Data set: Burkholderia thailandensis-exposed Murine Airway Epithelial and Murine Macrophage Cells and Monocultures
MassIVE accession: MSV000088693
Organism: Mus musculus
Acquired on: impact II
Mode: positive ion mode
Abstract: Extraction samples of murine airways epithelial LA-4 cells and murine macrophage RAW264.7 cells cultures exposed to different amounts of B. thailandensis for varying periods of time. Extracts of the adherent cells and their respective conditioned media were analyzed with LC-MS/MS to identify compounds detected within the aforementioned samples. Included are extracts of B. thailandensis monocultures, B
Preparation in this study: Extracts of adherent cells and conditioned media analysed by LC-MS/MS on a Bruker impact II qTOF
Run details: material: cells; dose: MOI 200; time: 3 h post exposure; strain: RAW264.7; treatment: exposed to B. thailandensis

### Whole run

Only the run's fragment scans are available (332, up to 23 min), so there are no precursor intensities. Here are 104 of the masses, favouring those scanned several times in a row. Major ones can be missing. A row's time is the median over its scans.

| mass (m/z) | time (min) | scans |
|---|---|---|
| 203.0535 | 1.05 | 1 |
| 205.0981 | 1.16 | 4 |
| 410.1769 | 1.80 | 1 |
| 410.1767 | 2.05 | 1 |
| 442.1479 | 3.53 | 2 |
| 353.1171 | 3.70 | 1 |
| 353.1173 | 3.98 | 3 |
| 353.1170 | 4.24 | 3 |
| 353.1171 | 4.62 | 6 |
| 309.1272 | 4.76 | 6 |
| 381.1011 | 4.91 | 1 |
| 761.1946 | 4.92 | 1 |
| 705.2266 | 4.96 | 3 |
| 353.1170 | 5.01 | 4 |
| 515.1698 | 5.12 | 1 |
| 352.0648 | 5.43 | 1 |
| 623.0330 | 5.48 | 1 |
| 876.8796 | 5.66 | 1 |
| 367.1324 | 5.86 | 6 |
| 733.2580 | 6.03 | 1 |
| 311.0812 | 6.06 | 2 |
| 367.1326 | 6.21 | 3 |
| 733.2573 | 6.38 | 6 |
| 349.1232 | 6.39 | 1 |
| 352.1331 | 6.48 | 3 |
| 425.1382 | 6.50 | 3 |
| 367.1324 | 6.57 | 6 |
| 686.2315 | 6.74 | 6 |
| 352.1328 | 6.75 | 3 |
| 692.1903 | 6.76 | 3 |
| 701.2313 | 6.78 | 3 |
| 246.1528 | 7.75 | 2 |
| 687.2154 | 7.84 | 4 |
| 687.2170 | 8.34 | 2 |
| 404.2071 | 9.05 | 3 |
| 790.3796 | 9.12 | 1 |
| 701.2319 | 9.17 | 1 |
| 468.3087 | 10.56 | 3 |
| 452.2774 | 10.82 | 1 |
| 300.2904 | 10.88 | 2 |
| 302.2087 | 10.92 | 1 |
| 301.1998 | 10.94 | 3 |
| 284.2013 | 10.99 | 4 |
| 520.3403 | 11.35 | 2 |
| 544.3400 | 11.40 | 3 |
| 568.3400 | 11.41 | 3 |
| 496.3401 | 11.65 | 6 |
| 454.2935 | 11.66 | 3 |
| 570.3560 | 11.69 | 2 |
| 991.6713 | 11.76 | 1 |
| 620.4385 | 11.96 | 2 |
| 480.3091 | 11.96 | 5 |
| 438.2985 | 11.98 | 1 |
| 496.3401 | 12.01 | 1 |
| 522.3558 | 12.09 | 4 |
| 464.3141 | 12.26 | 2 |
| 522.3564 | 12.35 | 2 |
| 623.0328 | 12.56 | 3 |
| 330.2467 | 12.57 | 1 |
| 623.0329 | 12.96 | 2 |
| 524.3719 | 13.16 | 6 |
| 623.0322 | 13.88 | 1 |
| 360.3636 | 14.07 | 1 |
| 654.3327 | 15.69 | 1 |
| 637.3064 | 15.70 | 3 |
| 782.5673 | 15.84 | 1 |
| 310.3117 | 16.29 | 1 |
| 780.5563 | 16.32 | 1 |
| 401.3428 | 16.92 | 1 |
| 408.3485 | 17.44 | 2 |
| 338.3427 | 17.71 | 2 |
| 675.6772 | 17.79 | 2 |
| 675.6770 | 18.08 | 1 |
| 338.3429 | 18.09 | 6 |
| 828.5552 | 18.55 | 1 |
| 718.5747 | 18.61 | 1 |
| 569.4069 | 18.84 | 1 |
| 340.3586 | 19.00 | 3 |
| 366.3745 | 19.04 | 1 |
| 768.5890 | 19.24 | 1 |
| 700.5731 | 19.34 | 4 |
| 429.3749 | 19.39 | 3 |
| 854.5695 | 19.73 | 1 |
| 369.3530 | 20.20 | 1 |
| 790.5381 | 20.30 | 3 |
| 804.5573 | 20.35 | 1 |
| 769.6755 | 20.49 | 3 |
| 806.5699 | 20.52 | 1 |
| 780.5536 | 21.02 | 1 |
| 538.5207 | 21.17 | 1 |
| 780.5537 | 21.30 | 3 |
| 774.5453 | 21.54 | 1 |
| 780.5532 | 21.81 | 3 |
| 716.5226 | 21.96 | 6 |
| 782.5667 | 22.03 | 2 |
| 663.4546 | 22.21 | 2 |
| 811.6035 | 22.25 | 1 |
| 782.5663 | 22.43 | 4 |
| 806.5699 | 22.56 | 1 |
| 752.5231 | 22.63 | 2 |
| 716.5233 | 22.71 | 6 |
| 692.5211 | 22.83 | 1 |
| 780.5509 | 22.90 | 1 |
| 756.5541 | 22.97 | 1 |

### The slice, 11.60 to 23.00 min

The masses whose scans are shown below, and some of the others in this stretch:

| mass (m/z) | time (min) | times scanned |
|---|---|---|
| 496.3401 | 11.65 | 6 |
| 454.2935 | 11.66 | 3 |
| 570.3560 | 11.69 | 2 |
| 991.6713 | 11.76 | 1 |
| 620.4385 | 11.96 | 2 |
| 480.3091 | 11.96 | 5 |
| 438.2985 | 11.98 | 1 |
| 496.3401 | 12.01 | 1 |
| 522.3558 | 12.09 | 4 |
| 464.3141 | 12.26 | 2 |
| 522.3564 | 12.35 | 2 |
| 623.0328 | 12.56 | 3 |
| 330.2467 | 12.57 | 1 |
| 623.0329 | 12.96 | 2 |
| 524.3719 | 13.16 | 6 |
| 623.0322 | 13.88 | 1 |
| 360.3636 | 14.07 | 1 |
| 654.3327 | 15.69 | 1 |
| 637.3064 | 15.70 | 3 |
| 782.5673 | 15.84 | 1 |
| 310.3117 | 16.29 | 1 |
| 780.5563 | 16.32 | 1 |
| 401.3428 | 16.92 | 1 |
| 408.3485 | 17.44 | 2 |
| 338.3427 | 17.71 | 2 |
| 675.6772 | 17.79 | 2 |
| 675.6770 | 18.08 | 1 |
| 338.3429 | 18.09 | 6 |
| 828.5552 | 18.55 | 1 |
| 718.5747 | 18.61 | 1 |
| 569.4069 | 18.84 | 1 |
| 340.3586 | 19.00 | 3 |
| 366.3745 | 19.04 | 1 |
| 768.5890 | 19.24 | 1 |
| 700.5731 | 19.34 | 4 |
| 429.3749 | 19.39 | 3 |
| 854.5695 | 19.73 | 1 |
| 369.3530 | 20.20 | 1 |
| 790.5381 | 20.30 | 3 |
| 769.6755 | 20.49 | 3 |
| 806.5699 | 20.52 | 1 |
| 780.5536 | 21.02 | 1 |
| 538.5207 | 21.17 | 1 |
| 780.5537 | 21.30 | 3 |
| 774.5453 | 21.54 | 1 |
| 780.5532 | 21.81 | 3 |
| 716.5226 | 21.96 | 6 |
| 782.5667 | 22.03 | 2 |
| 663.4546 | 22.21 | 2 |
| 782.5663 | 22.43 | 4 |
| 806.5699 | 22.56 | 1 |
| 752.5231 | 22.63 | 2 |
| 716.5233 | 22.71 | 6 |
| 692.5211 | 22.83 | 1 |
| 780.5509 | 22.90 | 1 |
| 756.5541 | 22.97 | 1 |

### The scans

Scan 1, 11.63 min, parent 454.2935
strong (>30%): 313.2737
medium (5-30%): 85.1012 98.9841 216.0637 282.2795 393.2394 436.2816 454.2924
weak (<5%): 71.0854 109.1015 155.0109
LPE 16:0, C21H44NO7P, [M+H]+; lysophosphatidylethanolamine by its class-specific fragments.
Peaks:
71.0854 C5H11+
85.1012 C6H13+
98.9841 H4O4P+
109.1015 C8H13+
216.0637 C5H15NO6P+
282.2795 C18H36NO+
313.2737 C19H37O3+
393.2394 C19H38O6P+ (C2H7NO lost)
436.2816 C21H43NO6P+ (H2O lost)
454.2924 C21H45NO7P+ (precursor)

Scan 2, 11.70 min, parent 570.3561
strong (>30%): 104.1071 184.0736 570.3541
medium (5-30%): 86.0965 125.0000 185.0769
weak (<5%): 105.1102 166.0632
[M+H]+ of LPC 22:5, C30H52NO7P (rule-based lipid annotation).
Peaks:
86.0965 C5H12N+
104.1071 C5H14NO+
125.0000 C2H6O4P+
570.3541 C30H53NO7P+ (precursor)

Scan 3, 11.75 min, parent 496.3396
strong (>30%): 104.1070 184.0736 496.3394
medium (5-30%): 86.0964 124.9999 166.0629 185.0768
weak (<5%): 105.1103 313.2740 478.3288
Lipid: LPC 16:0 (C24H50NO7P, [M+H]+).
Peaks:
86.0964 C5H12N+
104.1070 C5H14NO+
124.9999 C2H6O4P+
166.0629 C5H13NO3P+
313.2740 C19H37O3+
478.3288 C24H49NO6P+ (H2O lost)
496.3394 C24H51NO7P+ (precursor)

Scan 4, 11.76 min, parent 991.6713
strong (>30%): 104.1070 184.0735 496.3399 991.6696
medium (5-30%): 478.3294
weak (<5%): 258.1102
Ion formula C48H101N2O14P2+; adduct and structure open. Confidence 0.99. Class: Glycerophospholipids.
Peaks:
104.1070 C5H14NO+
478.3294 C24H49NO6P+
496.3399 C24H51NO7P+
991.6696 C48H101N2O14P2+ (precursor)

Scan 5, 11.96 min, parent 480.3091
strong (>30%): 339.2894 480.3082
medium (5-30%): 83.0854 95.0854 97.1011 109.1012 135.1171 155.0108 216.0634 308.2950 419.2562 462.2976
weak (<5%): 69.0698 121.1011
Level 3: LPE 18:1 | C23H46NO7P | [M+H]+.
Peaks:
69.0698 C5H9+
83.0854 C6H11+
95.0854 C7H11+
97.1011 C7H13+
109.1012 C8H13+
121.1011 C9H13+
135.1171 C10H15+
155.0108 C3H8O5P+
216.0634 C5H15NO6P+
308.2950 C20H38NO+
339.2894 C21H39O3+
419.2562 C21H40O6P+ (C2H7NO lost)
462.2976 C23H45NO6P+ (H2O lost)
480.3082 C23H47NO7P+ (precursor)

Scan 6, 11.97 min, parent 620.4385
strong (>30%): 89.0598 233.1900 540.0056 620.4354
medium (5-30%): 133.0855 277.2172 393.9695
Best ion formula, uncertain: C32H62NO10+. Confidence 0.66.
Peaks:
89.0598 C4H9O2+
133.0855 C6H13O3+
233.1900 C16H25O+
277.2172 C18H29O2+
620.4354 C32H62NO10+ (precursor)

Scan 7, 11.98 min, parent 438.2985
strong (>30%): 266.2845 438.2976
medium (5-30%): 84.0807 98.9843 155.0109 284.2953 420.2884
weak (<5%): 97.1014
C21H44NO6P, seen as [M+H]+: LPE O-16:1.
Peaks:
84.0807 C5H10N+
97.1014 C7H13+
98.9843 H4O4P+
155.0109 C3H8O5P+
266.2845 C18H36N+
284.2953 C18H38NO+
438.2976 C21H45NO6P+ (precursor)

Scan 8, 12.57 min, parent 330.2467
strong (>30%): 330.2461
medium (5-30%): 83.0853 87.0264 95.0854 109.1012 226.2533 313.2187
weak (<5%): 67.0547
Best ion formula, uncertain: C18H36NO2S+. Confidence 0.83.
Peaks:
67.0547 C5H7+
83.0853 C6H11+
87.0264 C4H7S+
95.0854 C7H11+
109.1012 C8H13+
226.2533 C15H32N+
313.2187 C18H33O2S+ (NH3 lost)
330.2461 C18H36NO2S+ (precursor)

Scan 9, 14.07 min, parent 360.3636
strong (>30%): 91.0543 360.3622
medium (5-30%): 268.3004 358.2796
Tentatively Cetalkonium, CCCCCCCCCCCCCCCC[N+](C)(C)Cc1ccccc1 or a related isomer (C25H46N, [M]+). Confidence 0.58. Class: Benzene and substituted derivatives.
Peaks:
91.0543 C7H7+
268.3004 C18H38N+ (C7H8 lost)
360.3622 C25H46N+ (precursor)

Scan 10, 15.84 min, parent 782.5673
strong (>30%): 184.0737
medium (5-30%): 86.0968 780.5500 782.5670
Best ion formula, uncertain: C42H82NNaO8P+. Confidence 0.81.
Peaks:
86.0968 C5H12N+
782.5670 C42H82NNaO8P+ (precursor)

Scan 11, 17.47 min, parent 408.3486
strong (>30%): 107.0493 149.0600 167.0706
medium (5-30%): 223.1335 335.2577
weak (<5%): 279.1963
[M+NH4]+ of C25H42O3; probably Octyl-3,5-di-tert-butyl-4-hydroxyhydrocinnamate, CCCCCCCCOC(=O)CCc1cc(C(C)(C)C)c(O)c(C(C)(C)C)c1 or a near isomer. Confidence 0.78.
Peaks:
107.0493 C7H7O+
149.0600 C9H9O2+
167.0706 C9H11O3+
223.1335 C13H19O3+
335.2577 C21H35O3+ (C4H11N lost)
Possible structures for C25H42O3 [M+NH4]+ (probability):
Octyl-3,5-di-tert-butyl-4-hydroxyhydrocinnamate, CCCCCCCCOC(=O)CCc1cc(C(C)(C)C)c(O)c(C(C)(C)C)c1 0.40
2-ethylhexyl 3-(3,5-ditert-butyl-4-hydroxyphenyl)propanoate, CCCCC(CC)COC(=O)CCc1cc(C(C)(C)C)c(O)c(C(C)(C)C)c1 0.09
CC(C)CCCCCOC(=O)CCc1cc(C(C)(C)C)c(O)c(C(C)(C)C)c1 0.03
something else 0.48

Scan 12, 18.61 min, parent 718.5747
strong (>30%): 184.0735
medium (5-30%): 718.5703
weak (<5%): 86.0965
C40H81NO7P+; most likely C40H80NO7P as [M+H]+. No structure assigned. Confidence 0.94.

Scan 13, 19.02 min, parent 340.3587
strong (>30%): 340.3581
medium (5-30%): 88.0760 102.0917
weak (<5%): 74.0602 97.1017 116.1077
Tentatively Docosanamide, CCCCCCCCCCCCCCCCCCCCCC(N)=O or a related isomer (C22H45NO, [M+H]+). Confidence 0.69.
Peaks:
74.0602 C3H8NO+
88.0760 C4H10NO+
97.1017 C7H13+
102.0917 C5H12NO+
116.1077 C6H14NO+
340.3581 C22H46NO+ (precursor)

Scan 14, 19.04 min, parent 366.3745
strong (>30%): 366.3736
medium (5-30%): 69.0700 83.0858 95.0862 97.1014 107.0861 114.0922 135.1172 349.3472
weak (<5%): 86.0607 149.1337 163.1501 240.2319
C24H48NO+; most likely C24H47NO as [M+H]+. No structure assigned. Confidence 0.91.
Peaks:
69.0700 C5H9+
83.0858 C6H11+
86.0607 C4H8NO+
95.0862 C7H11+
97.1014 C7H13+
107.0861 C8H11+
114.0922 C6H12NO+
135.1172 C10H15+
240.2319 C15H30NO+
349.3472 C24H45O+ (NH3 lost)
366.3736 C24H48NO+ (precursor)

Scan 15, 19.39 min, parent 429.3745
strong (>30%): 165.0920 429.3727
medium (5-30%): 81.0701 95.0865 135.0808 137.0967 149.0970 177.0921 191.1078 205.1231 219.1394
Ion formula C29H49O2+; adduct and structure open. A better scan would help confirm this. Confidence 0.92.
Peaks:
81.0701 C6H9+
95.0865 C7H11+
135.0808 C9H11O+
137.0967 C9H13O+
149.0970 C10H13O+
165.0920 C10H13O2+
177.0921 C11H13O2+
191.1078 C12H15O2+
205.1231 C13H17O2+
429.3727 C29H49O2+ (precursor)

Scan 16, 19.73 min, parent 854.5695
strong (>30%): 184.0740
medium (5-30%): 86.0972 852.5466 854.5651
C50H81NO8P+; most likely C50H80NO8P as [M+H]+. No structure assigned. Confidence 0.82.
Peaks:
86.0972 C5H12N+
854.5651 C50H81NO8P+ (precursor)

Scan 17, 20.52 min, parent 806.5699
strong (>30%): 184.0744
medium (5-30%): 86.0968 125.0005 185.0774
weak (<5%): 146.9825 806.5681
C46H81NO8P+; most likely C46H80NO8P as [M+H]+. No structure assigned. A better scan would help confirm this. Confidence 0.87.
Peaks:
86.0968 C5H12N+
125.0005 C2H6O4P+
806.5681 C46H81NO8P+ (precursor)

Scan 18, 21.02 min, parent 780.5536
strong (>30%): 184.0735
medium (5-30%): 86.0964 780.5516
C44H79NO8P+; most likely C44H78NO8P as [M+H]+. No structure assigned. Confidence 0.97.
Peaks:
86.0964 C5H12N+
780.5516 C44H79NO8P+ (precursor)

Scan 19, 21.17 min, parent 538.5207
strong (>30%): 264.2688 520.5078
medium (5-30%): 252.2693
A weak lead: Cer 34:1;O2, C34H67NO3, [M+H]+. Confidence 0.65.
Peaks:
252.2693 C17H34N+
264.2688 C18H34N+
520.5078 C34H66NO2+ (H2O lost)

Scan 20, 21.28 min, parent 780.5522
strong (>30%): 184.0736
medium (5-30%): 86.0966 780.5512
C44H79NO8P+; most likely C44H78NO8P as [M+H]+. No structure assigned. Confidence 0.78.
Peaks:
86.0966 C5H12N+
780.5512 C44H79NO8P+ (precursor)

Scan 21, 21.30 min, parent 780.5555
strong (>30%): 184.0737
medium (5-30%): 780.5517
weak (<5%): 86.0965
C44H79NO8P+; most likely C44H78NO8P as [M+H]+. No structure assigned. Confidence 0.97. Class: Glycerophospholipids.
Peaks:
86.0965 C5H12N+
780.5517 C44H79NO8P+ (precursor)

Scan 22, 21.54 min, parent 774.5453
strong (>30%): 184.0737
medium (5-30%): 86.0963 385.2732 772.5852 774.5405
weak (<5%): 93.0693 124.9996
Best ion formula, uncertain: C45H77NO7P+. Confidence 0.80. Class: Glycerophospholipids.
Peaks:
86.0963 C5H12N+
385.2732 C25H37O3+
774.5405 C45H77NO7P+ (precursor)

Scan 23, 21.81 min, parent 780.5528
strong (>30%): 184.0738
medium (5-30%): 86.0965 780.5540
Best ion formula, uncertain: C44H79NO8P+. Confidence 0.78.
Peaks:
86.0965 C5H12N+
780.5540 C44H79NO8P+ (precursor)

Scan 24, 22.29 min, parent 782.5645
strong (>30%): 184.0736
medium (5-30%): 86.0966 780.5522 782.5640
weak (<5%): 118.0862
Best ion formula, uncertain: C42H82NNaO8P+. This ion alone may not settle the call. Confidence 0.77.
Peaks:
86.0966 C5H12N+
782.5640 C42H82NNaO8P+ (precursor)

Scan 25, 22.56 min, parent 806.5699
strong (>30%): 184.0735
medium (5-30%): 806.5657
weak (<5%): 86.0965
C46H81NO8P+; most likely C46H80NO8P as [M+H]+. No structure assigned. Confidence 0.88.
Peaks:
86.0965 C5H12N+
806.5657 C46H81NO8P+ (precursor)

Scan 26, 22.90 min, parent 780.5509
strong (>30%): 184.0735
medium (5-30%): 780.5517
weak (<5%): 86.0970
C44H79NO8P+; most likely C44H78NO8P as [M+H]+. No structure assigned. Confidence 0.85.

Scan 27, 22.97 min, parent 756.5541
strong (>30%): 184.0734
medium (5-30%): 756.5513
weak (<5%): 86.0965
C42H79NO8P+; most likely C42H78NO8P as [M+H]+. No structure assigned. Confidence 0.89.
Peaks:
86.0965 C5H12N+
756.5513 C42H79NO8P+ (precursor)

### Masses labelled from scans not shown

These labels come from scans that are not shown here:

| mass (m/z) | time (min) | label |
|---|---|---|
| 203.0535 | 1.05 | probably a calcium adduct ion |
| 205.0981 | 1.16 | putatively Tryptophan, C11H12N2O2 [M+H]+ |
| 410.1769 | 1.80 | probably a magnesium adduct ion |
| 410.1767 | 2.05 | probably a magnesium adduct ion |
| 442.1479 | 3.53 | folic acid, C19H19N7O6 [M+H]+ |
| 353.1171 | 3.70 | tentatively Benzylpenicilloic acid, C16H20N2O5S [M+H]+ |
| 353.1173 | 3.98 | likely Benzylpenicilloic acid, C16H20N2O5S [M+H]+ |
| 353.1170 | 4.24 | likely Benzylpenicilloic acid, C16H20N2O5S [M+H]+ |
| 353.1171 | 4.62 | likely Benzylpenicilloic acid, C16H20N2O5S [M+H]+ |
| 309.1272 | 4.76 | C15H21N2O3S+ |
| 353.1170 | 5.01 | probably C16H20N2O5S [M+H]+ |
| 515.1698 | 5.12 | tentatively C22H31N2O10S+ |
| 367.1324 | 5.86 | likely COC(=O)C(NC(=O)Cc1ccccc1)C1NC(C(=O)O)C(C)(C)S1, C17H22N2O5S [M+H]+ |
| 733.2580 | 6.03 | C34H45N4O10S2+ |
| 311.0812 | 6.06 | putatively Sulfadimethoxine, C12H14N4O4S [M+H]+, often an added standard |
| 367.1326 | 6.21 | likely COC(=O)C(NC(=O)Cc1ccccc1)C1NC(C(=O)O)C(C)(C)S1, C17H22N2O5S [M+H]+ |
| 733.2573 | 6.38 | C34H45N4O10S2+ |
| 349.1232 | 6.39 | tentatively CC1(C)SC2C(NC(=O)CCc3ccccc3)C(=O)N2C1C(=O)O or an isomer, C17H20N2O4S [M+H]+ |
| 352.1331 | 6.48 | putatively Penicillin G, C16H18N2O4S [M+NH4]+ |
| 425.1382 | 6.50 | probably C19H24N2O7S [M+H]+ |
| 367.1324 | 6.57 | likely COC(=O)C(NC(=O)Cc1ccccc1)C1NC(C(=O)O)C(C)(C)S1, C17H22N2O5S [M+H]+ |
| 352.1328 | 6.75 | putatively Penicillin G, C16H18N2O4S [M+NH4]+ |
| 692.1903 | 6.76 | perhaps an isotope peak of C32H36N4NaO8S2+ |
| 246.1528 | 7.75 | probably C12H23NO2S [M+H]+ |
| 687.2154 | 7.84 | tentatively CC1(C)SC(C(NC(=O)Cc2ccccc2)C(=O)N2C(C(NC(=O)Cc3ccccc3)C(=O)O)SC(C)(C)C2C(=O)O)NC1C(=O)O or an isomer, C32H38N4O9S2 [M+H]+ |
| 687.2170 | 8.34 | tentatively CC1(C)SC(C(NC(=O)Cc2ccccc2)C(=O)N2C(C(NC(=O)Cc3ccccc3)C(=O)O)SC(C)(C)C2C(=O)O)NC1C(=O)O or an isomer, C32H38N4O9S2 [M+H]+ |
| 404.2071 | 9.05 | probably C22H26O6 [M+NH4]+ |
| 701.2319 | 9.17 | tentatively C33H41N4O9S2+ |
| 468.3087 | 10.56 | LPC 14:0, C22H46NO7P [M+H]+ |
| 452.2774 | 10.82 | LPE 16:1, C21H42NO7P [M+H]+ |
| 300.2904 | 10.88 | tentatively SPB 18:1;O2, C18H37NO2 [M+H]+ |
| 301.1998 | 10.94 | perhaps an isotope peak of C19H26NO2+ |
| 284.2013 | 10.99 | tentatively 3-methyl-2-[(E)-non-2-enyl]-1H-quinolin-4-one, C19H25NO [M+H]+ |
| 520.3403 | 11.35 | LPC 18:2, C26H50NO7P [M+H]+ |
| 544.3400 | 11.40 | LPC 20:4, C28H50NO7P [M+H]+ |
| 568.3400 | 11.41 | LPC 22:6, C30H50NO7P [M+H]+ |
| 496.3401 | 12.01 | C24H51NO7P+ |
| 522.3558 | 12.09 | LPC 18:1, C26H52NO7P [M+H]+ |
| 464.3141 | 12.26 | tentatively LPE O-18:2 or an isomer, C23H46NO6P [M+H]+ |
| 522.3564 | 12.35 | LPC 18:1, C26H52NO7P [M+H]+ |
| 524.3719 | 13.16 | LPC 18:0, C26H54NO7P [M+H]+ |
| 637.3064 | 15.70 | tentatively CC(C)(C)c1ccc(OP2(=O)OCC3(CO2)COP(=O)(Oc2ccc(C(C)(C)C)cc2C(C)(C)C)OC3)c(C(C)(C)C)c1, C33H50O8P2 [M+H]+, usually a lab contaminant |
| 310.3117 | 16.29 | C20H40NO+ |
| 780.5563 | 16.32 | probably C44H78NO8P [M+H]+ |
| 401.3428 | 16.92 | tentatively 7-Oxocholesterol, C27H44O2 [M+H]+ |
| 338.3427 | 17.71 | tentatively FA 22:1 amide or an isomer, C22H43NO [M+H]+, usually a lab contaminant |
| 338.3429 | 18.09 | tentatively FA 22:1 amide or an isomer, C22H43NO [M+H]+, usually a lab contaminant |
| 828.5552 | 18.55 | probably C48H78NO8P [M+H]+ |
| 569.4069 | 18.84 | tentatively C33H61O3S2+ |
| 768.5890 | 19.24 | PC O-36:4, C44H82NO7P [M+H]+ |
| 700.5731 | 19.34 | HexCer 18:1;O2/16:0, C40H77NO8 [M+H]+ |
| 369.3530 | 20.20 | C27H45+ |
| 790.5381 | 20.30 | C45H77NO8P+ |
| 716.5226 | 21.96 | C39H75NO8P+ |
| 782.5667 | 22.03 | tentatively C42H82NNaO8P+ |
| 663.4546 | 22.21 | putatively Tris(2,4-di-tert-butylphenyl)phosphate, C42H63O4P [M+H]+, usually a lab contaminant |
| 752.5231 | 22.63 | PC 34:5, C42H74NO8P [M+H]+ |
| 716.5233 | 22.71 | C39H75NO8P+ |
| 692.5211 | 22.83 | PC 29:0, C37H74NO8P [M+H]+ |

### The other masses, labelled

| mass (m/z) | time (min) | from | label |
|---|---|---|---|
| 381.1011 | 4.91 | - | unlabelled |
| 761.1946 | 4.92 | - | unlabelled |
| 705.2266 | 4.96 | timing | probably [2M+H]+ of the molecule that gives 353.1170 (C16H20N2O5S) |
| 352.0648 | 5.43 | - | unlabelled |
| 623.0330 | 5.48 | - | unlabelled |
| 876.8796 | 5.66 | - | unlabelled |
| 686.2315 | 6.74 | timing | probably [2M+NH4]+ of the molecule that gives 352.1328 (putatively Penicillin G) |
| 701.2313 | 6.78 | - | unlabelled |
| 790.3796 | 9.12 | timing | probably [2M+NH4]+ of the molecule that gives 404.2071 (C22H26O6) |
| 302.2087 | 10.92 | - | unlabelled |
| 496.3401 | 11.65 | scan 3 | LPC 16:0, C24H50NO7P [M+H]+ |
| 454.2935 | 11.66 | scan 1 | LPE 16:0, C21H44NO7P [M+H]+ |
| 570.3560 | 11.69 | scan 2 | LPC 22:5, C30H52NO7P [M+H]+ |
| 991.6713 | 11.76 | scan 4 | C48H101N2O14P2+ |
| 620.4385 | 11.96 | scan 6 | tentatively C32H62NO10+ |
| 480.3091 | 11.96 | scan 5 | LPE 18:1, C23H46NO7P [M+H]+ |
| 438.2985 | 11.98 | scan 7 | putatively LPE O-16:1, C21H44NO6P [M+H]+ |
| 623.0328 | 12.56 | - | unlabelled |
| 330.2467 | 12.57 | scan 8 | tentatively C18H36NO2S+ |
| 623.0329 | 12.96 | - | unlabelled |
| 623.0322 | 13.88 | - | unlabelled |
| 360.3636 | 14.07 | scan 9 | tentatively Cetalkonium or an isomer, C25H46N [M]+, usually a lab contaminant |
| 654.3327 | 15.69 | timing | probably [M+NH4]+ of the molecule that gives 637.3064 (C33H50O8P2), usually a lab contaminant |
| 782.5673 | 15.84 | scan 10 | tentatively C42H82NNaO8P+ |
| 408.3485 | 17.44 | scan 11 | likely Octyl-3,5-di-tert-butyl-4-hydroxyhydrocinnamate or an isomer, C25H42O3 [M+NH4]+, usually a lab contaminant |
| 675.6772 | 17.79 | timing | probably [2M+H]+ of the molecule that gives 338.3427 (tentatively FA 22:1 amide or an isomer), usually a lab contaminant |
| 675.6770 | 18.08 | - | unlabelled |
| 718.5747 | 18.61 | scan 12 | probably C40H80NO7P [M+H]+ |
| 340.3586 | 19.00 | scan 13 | tentatively Docosanamide or an isomer, C22H45NO [M+H]+, usually a lab contaminant |
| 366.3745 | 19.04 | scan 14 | probably C24H47NO [M+H]+ |
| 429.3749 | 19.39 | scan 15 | probably C29H49O2+ |
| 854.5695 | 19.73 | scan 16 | probably C50H80NO8P [M+H]+ |
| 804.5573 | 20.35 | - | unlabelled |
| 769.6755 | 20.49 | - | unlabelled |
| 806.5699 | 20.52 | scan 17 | probably C46H80NO8P [M+H]+ |
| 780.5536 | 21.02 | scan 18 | probably C44H78NO8P [M+H]+ |
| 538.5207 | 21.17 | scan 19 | tentatively Cer 34:1;O2, C34H67NO3 [M+H]+ |
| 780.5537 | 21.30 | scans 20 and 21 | probably C44H78NO8P [M+H]+ |
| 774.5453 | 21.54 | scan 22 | tentatively C45H77NO7P+ |
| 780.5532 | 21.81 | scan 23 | tentatively C44H79NO8P+ |
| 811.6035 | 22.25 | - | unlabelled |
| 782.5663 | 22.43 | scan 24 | tentatively C42H82NNaO8P+ |
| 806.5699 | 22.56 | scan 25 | probably C46H80NO8P [M+H]+ |
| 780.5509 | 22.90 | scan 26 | probably C44H78NO8P [M+H]+ |
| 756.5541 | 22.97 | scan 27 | probably C42H78NO8P [M+H]+ |

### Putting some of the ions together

- At 5.01 min, 2 masses probably come from one molecule, C16H20N2O5S: 353.1170 [M+H]+ and 705.2266 [2M+H]+.
- At 6.75 min, 2 masses probably come from one molecule, putatively Penicillin G (C16H18N2O4S): 352.1328 [M+NH4]+ and 686.2315 [2M+NH4]+.
- At 9.05 min, 2 masses probably come from one molecule, C22H26O6: 404.2071 [M+NH4]+ and 790.3796 [2M+NH4]+.
- At 15.70 min, 2 masses probably come from one molecule, tentatively CC(C)(C)c1ccc(OP2(=O)OCC3(CO2)COP(=O)(Oc2ccc(C(C)(C)C)cc2C(C)(C)C)OC3)c(C(C)(C)C)c1 (C33H50O8P2), usually a lab contaminant: 637.3064 [M+H]+ and 654.3327 [M+NH4]+.
- At 17.71 min, 2 masses probably come from one molecule, tentatively FA 22:1 amide or an isomer (C22H43NO), usually a lab contaminant: 338.3427 [M+H]+ and 675.6772 [2M+H]+.